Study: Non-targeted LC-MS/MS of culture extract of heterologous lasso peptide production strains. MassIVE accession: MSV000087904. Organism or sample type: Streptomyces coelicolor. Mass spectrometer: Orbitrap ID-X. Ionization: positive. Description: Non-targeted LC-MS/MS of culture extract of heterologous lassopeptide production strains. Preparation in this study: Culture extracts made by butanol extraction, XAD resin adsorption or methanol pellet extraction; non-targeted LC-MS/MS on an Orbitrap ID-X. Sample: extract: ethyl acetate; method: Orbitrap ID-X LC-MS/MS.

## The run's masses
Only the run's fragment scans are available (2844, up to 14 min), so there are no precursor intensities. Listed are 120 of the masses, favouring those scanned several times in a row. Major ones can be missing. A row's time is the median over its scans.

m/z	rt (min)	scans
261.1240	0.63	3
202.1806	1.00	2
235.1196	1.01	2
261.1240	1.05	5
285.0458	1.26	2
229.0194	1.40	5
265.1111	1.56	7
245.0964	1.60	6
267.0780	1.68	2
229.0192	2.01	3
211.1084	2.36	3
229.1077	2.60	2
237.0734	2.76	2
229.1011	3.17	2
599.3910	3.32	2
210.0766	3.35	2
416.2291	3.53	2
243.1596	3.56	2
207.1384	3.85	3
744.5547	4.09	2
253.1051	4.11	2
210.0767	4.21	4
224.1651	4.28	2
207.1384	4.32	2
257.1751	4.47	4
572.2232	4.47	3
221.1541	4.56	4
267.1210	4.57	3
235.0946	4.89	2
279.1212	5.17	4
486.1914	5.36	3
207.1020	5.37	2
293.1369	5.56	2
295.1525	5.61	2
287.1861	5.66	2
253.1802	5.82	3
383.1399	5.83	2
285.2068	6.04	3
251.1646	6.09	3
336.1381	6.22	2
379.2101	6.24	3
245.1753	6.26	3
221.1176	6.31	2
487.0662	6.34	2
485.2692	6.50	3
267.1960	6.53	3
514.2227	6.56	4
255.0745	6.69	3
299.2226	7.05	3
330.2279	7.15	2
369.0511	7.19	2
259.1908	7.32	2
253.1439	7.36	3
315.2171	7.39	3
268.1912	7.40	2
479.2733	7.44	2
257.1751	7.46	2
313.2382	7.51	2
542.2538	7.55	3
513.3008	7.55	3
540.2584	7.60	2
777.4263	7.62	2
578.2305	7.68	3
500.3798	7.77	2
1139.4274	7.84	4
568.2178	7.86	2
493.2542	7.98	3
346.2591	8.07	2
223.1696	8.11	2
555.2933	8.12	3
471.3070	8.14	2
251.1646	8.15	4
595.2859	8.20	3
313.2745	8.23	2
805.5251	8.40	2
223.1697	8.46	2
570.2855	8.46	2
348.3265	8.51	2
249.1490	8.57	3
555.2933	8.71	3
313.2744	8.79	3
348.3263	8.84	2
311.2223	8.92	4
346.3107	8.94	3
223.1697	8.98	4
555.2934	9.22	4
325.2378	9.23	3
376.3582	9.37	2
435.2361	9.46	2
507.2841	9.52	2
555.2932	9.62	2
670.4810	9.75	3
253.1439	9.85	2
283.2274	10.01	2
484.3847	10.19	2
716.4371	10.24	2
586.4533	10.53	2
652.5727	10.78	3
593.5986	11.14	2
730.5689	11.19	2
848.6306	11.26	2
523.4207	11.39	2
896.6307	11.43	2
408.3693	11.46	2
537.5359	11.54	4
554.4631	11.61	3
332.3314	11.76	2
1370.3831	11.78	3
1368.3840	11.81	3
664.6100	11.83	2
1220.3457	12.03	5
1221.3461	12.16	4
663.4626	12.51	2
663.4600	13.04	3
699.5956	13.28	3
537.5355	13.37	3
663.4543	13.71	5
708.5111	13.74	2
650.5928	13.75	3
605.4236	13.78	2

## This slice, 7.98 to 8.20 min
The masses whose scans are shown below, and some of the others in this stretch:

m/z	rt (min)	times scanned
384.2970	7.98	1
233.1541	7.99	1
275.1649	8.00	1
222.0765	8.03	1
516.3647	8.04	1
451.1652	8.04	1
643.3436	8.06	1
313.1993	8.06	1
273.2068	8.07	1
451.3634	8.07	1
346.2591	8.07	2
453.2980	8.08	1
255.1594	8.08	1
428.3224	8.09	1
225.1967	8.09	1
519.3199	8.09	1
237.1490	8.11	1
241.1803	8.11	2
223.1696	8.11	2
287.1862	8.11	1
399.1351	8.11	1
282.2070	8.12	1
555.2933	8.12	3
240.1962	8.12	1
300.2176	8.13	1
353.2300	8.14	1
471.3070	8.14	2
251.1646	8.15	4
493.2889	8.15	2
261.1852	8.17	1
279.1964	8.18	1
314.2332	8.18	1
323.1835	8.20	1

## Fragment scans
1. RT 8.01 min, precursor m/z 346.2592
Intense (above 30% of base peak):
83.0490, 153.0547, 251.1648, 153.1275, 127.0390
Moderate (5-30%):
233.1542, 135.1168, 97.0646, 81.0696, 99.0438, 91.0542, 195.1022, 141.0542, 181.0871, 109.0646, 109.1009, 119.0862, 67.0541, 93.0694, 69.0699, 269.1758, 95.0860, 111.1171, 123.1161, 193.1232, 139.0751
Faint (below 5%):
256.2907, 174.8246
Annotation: Tentative composition C18H36NO5+.
Fragment ions:
  67.0541 C5H7+
  69.0699 C5H9+
  81.0696 C6H9+
  83.0490 C5H7O+
  91.0542 C7H7+
  93.0694 C7H9+
  95.0860 C7H11+
  97.0646 C6H9O+
  99.0438 C5H7O2+
  109.0646 C7H9O+
  109.1009 C8H13+
  111.1171 C8H15+
  119.0862 C9H11+
  123.1161 C9H15+
  127.0390 C6H7O3+
  135.1168 C10H15+
  139.0751 C8H11O2+
  141.0542 C7H9O3+
  153.0547 C8H9O3+
  153.1275 C10H17O+
  233.1542 C15H21O2+
  251.1648 C15H23O3+

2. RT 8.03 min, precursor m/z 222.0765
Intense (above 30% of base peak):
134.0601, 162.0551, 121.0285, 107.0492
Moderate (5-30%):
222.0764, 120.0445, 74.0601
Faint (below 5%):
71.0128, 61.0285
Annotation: Ion C11H12NO4+, likely [M+H]+ of C11H11NO4; structure open.
Fragment ions:
  74.0601 C3H8NO+
  107.0492 C7H7O+
  120.0445 C7H6NO+
  121.0285 C7H5O2+
  134.0601 C8H8NO+
  162.0551 C9H8NO2+
  222.0764 C11H12NO4+ (precursor)
Structure candidates for C11H11NO4 [M+H]+, most likely first:
  methyl-2-(2'-hydroxyphenyl)-2-oxazoline-, COC(=O)C1COC(c2ccccc2O)=N1 (0.21)
  COC(=O)C1COC(c2ccc(O)cc2)=N1 (0.11)
  other (0.68)

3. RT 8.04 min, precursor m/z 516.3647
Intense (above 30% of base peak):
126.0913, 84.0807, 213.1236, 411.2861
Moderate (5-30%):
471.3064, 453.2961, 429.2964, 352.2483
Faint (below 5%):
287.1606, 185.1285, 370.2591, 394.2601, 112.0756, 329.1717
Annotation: Neutral losses: C2H7N to 471.3064. By mass alone: 126.0913 C7H12NO+, 84.0807 C5H10N+. Often a marker: 84.0807 (lysine or pipecolate immonium); isomers are possible. Tentative formulas, best first: C26H50N3O7+, score 0.12. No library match.

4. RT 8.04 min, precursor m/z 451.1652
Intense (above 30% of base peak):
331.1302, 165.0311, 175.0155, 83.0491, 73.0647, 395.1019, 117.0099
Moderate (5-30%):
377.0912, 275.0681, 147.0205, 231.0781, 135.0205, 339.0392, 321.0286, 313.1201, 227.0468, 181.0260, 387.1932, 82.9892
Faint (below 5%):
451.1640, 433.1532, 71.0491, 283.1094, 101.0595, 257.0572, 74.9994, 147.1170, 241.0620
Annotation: Tentative composition C19H33O8P2+.
Fragment ions:
  71.0491 C4H7O+
  73.0647 C4H9O+
  82.9892 H4O3P+
  83.0491 C5H7O+
  135.0205 C4H8O3P+
  147.0205 C5H8O3P+
  165.0311 C5H10O4P+
  175.0155 C6H8O4P+
  181.0260 C5H10O5P+
  227.0468 C10H12O4P+
  231.0781 C10H16O4P+
  283.1094 C14H20O4P+
  313.1201 C15H22O5P+
  321.0286 C11H15O7P2+
  339.0392 C11H17O8P2+
  377.0912 C15H23O7P2+
  395.1019 C15H25O8P2+
  433.1532 C19H31O7P2+
  451.1640 C19H33O8P2+ (precursor)

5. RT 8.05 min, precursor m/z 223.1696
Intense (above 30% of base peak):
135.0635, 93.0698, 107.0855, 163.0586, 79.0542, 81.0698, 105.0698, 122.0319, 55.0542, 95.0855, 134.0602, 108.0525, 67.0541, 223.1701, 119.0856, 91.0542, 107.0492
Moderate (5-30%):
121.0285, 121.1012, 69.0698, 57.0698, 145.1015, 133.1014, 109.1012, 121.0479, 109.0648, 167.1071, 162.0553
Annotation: The ion is C14H23O2+.
Fragment ions:
  55.0542 C4H7+
  57.0698 C4H9+
  67.0541 C5H7+
  69.0698 C5H9+
  79.0542 C6H7+
  81.0698 C6H9+
  91.0542 C7H7+
  93.0698 C7H9+
  95.0855 C7H11+
  105.0698 C8H9+
  107.0492 C7H7O+
  107.0855 C8H11+
  109.0648 C7H9O+
  109.1012 C8H13+
  119.0856 C9H11+
  121.1012 C9H13+
  133.1014 C10H13+
  145.1015 C11H13+
  167.1071 C10H15O2+
  223.1701 C14H23O2+ (precursor)

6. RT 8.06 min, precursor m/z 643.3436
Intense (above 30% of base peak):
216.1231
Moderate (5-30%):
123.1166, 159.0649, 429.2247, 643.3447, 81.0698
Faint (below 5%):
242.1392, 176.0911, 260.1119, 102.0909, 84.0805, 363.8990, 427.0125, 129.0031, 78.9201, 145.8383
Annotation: By mass alone: 123.1166 C9H15+, 81.0698 C6H9+. Formula: undetermined. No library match.

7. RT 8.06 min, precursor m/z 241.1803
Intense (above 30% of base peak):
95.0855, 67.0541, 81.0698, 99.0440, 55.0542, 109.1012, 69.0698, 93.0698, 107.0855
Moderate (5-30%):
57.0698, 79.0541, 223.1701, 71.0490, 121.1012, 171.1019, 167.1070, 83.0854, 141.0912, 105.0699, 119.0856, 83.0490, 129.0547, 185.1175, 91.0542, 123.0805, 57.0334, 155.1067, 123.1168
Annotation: The ion is C14H25O3+.
Fragment ions:
  55.0542 C4H7+
  57.0334 C3H5O+
  57.0698 C4H9+
  67.0541 C5H7+
  69.0698 C5H9+
  71.0490 C4H7O+
  79.0541 C6H7+
  81.0698 C6H9+
  83.0490 C5H7O+
  83.0854 C6H11+
  91.0542 C7H7+
  93.0698 C7H9+
  95.0855 C7H11+
  99.0440 C5H7O2+
  105.0699 C8H9+
  107.0855 C8H11+
  109.1012 C8H13+
  119.0856 C9H11+
  121.1012 C9H13+
  123.0805 C8H11O+
  123.1168 C9H15+
  129.0547 C6H9O3+
  141.0912 C8H13O2+
  155.1067 C9H15O2+
  167.1070 C10H15O2+
  171.1019 C9H15O3+
  185.1175 C10H17O3+

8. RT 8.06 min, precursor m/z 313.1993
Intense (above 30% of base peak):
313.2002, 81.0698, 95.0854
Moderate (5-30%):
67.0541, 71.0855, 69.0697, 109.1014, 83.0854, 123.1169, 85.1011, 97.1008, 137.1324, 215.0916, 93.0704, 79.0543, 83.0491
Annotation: By mass alone: 137.1324 C10H17+, 123.1169 C9H15+, 109.1014 C8H13+, 97.1008 C7H13+, 95.0854 C7H11+, 93.0704 C7H9+, 85.1011 C6H13+, 83.0854 C6H11+, 83.0491 C5H7O+, 81.0698 C6H9+, 79.0543 C6H7+, 71.0855 C5H11+, 69.0697 C5H9+, 67.0541 C5H7+. Tentative formulas, best first: C21H29S+, score 0.21; C15H30NaO5+, score 0.21. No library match.

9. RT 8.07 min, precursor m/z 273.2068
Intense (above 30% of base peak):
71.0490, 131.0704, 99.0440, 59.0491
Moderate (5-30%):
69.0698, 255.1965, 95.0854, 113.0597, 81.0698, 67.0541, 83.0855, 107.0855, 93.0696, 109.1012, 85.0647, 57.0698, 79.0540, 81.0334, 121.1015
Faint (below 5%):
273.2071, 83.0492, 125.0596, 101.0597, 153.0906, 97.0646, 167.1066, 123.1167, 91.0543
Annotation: Ion C15H29O4+, likely [M+H]+ of C15H28O4; structure open.
Fragment ions:
  57.0698 C4H9+
  59.0491 C3H7O+
  67.0541 C5H7+
  69.0698 C5H9+
  71.0490 C4H7O+
  79.0540 C6H7+
  81.0334 C5H5O+
  81.0698 C6H9+
  83.0855 C6H11+
  85.0647 C5H9O+
  93.0696 C7H9+
  95.0854 C7H11+
  99.0440 C5H7O2+
  107.0855 C8H11+
  109.1012 C8H13+
  113.0597 C6H9O2+
  121.1015 C9H13+
  131.0704 C6H11O3+
  273.2071 C15H29O4+ (precursor)

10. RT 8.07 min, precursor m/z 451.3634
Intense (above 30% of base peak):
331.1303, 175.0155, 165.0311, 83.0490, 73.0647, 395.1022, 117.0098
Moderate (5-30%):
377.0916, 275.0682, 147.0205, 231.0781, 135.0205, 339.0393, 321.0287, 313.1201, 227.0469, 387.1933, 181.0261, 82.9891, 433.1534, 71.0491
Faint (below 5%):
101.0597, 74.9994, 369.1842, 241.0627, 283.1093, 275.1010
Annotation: By mass alone: 83.0490 C5H7O+, 73.0647 C4H9O+, 71.0491 C4H7O+. Formula: undetermined. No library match.

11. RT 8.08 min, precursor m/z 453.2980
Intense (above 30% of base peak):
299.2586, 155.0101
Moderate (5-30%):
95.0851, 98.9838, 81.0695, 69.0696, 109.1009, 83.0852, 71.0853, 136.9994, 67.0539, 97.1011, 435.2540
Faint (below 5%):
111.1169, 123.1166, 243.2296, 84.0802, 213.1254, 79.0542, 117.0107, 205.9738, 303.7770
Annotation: Likely the lipid LPA 19:0 (C22H45O7P, [M+H]+).
Fragment ions:
  67.0539 C5H7+
  69.0696 C5H9+
  71.0853 C5H11+
  81.0695 C6H9+
  83.0852 C6H11+
  95.0851 C7H11+
  97.1011 C7H13+
  98.9838 H4O4P+
  109.1009 C8H13+
  136.9994 C3H6O4P+
  155.0101 C3H8O5P+
  299.2586 C18H35O3+

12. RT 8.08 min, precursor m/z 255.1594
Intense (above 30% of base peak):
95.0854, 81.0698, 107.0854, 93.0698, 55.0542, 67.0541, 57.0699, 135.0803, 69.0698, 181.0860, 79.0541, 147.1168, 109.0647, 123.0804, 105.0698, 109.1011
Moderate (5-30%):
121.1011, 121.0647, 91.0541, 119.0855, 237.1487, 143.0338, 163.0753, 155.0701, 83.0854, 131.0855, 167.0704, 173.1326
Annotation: The ion is C14H23O4+.
Fragment ions:
  55.0542 C4H7+
  57.0699 C4H9+
  67.0541 C5H7+
  69.0698 C5H9+
  79.0541 C6H7+
  81.0698 C6H9+
  83.0854 C6H11+
  91.0541 C7H7+
  93.0698 C7H9+
  95.0854 C7H11+
  105.0698 C8H9+
  107.0854 C8H11+
  109.0647 C7H9O+
  109.1011 C8H13+
  119.0855 C9H11+
  121.0647 C8H9O+
  121.1011 C9H13+
  123.0804 C8H11O+
  131.0855 C10H11+
  135.0803 C9H11O+
  143.0338 C6H7O4+
  147.1168 C11H15+
  155.0701 C8H11O3+
  167.0704 C9H11O3+
  173.1326 C13H17+
  181.0860 C10H13O3+
  237.1487 C14H21O3+

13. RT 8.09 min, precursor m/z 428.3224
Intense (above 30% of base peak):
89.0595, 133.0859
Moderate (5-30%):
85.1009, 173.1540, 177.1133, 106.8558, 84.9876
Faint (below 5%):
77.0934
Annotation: Ion C20H46NO8+, likely [M+NH4]+ of C20H42O8; structure open. Likely class: Organooxygen compounds.
Fragment ions:
  85.1009 C6H13+
  89.0595 C4H9O2+
  133.0859 C6H13O3+
  173.1540 C10H21O2+
Structure candidates for C20H42O8 [M+NH4]+, most likely first:
  CCCCCCOCCOCCOCCOCCOCCOCCOCCO (0.47)
  CCC(C)CCOCCOCCOCCOCCOCCOCCOCCO (0.12)
  other (0.41)

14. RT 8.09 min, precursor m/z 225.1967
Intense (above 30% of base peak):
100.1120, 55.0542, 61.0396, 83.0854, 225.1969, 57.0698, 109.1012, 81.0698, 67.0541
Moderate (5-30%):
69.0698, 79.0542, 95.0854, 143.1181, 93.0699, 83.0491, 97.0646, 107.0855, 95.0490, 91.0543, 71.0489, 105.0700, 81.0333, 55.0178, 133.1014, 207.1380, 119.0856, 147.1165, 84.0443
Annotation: Tentatively Dicyclohexylurea, O=C(NC1CCCCC1)NC1CCCCC1 or a related isomer (C13H24N2O, [M+H]+).
Fragment ions:
  55.0178 C3H3O+
  55.0542 C4H7+
  57.0698 C4H9+
  67.0541 C5H7+
  69.0698 C5H9+
  71.0489 C4H7O+
  79.0542 C6H7+
  81.0333 C5H5O+
  81.0698 C6H9+
  83.0491 C5H7O+
  83.0854 C6H11+
  84.0443 C4H6NO+
  91.0543 C7H7+
  93.0699 C7H9+
  95.0490 C6H7O+
  95.0854 C7H11+
  97.0646 C6H9O+
  100.1120 C6H14N+
  105.0700 C8H9+
  107.0855 C8H11+
  109.1012 C8H13+
  119.0856 C9H11+
  133.1014 C10H13+
  143.1181 C7H15N2O+
  147.1165 C11H15+
  225.1969 C13H25N2O+ (precursor)
Structure candidates for C13H24N2O [M+H]+, most likely first:
  Dicyclohexylurea, O=C(NC1CCCCC1)NC1CCCCC1 (0.26)
  other (0.74)

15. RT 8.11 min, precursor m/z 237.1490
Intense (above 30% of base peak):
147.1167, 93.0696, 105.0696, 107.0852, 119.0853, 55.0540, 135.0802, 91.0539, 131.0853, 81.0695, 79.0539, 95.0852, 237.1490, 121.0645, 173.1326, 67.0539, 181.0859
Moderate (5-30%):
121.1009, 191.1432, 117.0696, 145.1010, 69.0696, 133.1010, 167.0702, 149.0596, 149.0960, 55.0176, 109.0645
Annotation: The ion is C14H21O3+.
Fragment ions:
  55.0176 C3H3O+
  55.0540 C4H7+
  67.0539 C5H7+
  69.0696 C5H9+
  79.0539 C6H7+
  81.0695 C6H9+
  91.0539 C7H7+
  93.0696 C7H9+
  95.0852 C7H11+
  105.0696 C8H9+
  107.0852 C8H11+
  109.0645 C7H9O+
  117.0696 C9H9+
  119.0853 C9H11+
  121.0645 C8H9O+
  121.1009 C9H13+
  131.0853 C10H11+
  133.1010 C10H13+
  135.0802 C9H11O+
  145.1010 C11H13+
  147.1167 C11H15+
  149.0596 C9H9O2+
  149.0960 C10H13O+
  167.0702 C9H11O3+
  173.1326 C13H17+
  181.0859 C10H13O3+
  191.1432 C13H19O+
  237.1490 C14H21O3+ (precursor)

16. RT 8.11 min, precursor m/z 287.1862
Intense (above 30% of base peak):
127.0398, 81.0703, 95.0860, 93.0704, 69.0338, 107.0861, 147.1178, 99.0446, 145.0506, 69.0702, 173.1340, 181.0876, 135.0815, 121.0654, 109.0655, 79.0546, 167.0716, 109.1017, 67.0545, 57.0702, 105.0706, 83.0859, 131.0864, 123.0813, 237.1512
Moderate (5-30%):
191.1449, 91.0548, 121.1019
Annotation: Tentative composition C15H27O5+.
Fragment ions:
  57.0702 C4H9+
  67.0545 C5H7+
  69.0338 C4H5O+
  69.0702 C5H9+
  79.0546 C6H7+
  81.0703 C6H9+
  83.0859 C6H11+
  91.0548 C7H7+
  93.0704 C7H9+
  95.0860 C7H11+
  99.0446 C5H7O2+
  105.0706 C8H9+
  107.0861 C8H11+
  109.0655 C7H9O+
  109.1017 C8H13+
  121.0654 C8H9O+
  121.1019 C9H13+
  123.0813 C8H11O+
  127.0398 C6H7O3+
  131.0864 C10H11+

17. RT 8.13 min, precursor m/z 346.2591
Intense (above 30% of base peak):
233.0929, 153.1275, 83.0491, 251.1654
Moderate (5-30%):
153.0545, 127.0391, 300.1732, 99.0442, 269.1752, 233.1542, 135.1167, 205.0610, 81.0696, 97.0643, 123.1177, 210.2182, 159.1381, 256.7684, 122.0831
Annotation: Tentative composition C18H36NO5+. Another ion of the same compound would help confirm this.
Fragment ions:
  81.0696 C6H9+
  83.0491 C5H7O+
  97.0643 C6H9O+
  99.0442 C5H7O2+
  123.1177 C9H15+
  127.0391 C6H7O3+
  135.1167 C10H15+
  153.0545 C8H9O3+
  153.1275 C10H17O+
  159.1381 C9H19O2+
  233.1542 C15H21O2+
  269.1752 C15H25O4+

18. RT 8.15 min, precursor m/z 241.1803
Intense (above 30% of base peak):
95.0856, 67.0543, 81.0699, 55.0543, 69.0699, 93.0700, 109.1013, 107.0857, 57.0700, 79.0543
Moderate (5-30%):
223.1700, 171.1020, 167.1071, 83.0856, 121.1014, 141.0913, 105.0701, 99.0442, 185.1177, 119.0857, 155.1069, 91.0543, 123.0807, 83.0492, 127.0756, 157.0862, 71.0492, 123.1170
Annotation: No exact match. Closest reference: 12-Hydroxy lauric acid, O=C(O)CCCCCCCCCCCO ([M+H-H2O]+ 199.1693), shifted by +42.0106 (+C2H2O). Ion formula C14H25O3+. The scaffold is a hypothesis.
Fragment ions:
  55.0543 C4H7+
  57.0700 C4H9+
  67.0543 C5H7+
  69.0699 C5H9+
  71.0492 C4H7O+
  79.0543 C6H7+
  81.0699 C6H9+
  83.0492 C5H7O+
  83.0856 C6H11+
  91.0543 C7H7+
  93.0700 C7H9+
  95.0856 C7H11+
  99.0442 C5H7O2+
  105.0701 C8H9+
  107.0857 C8H11+
  109.1013 C8H13+
  121.1014 C9H13+
  123.0807 C8H11O+
  123.1170 C9H15+
  127.0756 C7H11O2+
  141.0913 C8H13O2+
  157.0862 C8H13O3+
  167.1071 C10H15O2+
  171.1020 C9H15O3+
  185.1177 C10H17O3+
  223.1700 C14H23O2+

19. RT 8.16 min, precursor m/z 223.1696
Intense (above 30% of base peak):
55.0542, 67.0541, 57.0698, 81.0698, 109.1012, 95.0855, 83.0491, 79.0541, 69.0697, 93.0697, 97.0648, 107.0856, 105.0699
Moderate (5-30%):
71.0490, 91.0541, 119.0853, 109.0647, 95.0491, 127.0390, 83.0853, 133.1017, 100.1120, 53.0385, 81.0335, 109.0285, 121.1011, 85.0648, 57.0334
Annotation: The ion is C14H23O2+.
Fragment ions:
  53.0385 C4H5+
  55.0542 C4H7+
  57.0334 C3H5O+
  57.0698 C4H9+
  67.0541 C5H7+
  69.0697 C5H9+
  71.0490 C4H7O+
  79.0541 C6H7+
  81.0335 C5H5O+
  81.0698 C6H9+
  83.0491 C5H7O+
  83.0853 C6H11+
  85.0648 C5H9O+
  91.0541 C7H7+
  93.0697 C7H9+
  95.0491 C6H7O+
  95.0855 C7H11+
  97.0648 C6H9O+
  105.0699 C8H9+
  107.0856 C8H11+
  109.0285 C6H5O2+
  109.0647 C7H9O+
  109.1012 C8H13+
  119.0853 C9H11+
  121.1011 C9H13+
  133.1017 C10H13+

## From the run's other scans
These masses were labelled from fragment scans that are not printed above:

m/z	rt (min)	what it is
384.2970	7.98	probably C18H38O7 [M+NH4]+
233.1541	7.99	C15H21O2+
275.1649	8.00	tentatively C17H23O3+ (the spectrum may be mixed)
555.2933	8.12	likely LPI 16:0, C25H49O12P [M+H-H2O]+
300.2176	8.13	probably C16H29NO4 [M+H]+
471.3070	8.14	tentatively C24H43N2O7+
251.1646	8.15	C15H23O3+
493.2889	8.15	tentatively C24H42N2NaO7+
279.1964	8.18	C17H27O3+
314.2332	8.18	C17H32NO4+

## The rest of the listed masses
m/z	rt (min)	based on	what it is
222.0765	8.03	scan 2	probably C11H11NO4 [M+H]+
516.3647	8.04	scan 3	unknown
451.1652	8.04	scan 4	tentatively C19H33O8P2+
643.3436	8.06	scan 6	unknown
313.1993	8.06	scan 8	unknown
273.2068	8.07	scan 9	probably C15H28O4 [M+H]+
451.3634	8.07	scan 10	unknown
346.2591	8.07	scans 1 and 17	tentatively C18H36NO5+
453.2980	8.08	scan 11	likely LPA 19:0, C22H45O7P [M+H]+
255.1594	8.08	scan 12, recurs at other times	C14H23O4+ (perhaps background, or a peak's tail)
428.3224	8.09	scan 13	probably C20H42O8 [M+NH4]+
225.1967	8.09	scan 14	tentatively Dicyclohexylurea or an isomer, C13H24N2O [M+H]+, usually a lab contaminant
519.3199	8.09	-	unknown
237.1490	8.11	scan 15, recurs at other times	C14H21O3+ (perhaps background, or a peak's tail)
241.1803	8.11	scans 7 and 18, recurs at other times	C14H25O3+ (perhaps background, or a peak's tail)
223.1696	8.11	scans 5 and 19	C14H23O2+
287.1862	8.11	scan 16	tentatively C15H27O5+
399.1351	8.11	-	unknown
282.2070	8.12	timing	probably [M+H-H2O]+ of the molecule that gives 300.2176 (C16H29NO4)
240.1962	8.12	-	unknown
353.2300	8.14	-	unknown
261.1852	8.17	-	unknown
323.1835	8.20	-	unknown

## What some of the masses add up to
- At 8.13 min, 2 masses probably come from one molecule, C16H29NO4: 300.2176 [M+H]+ and 282.2070 [M+H-H2O]+.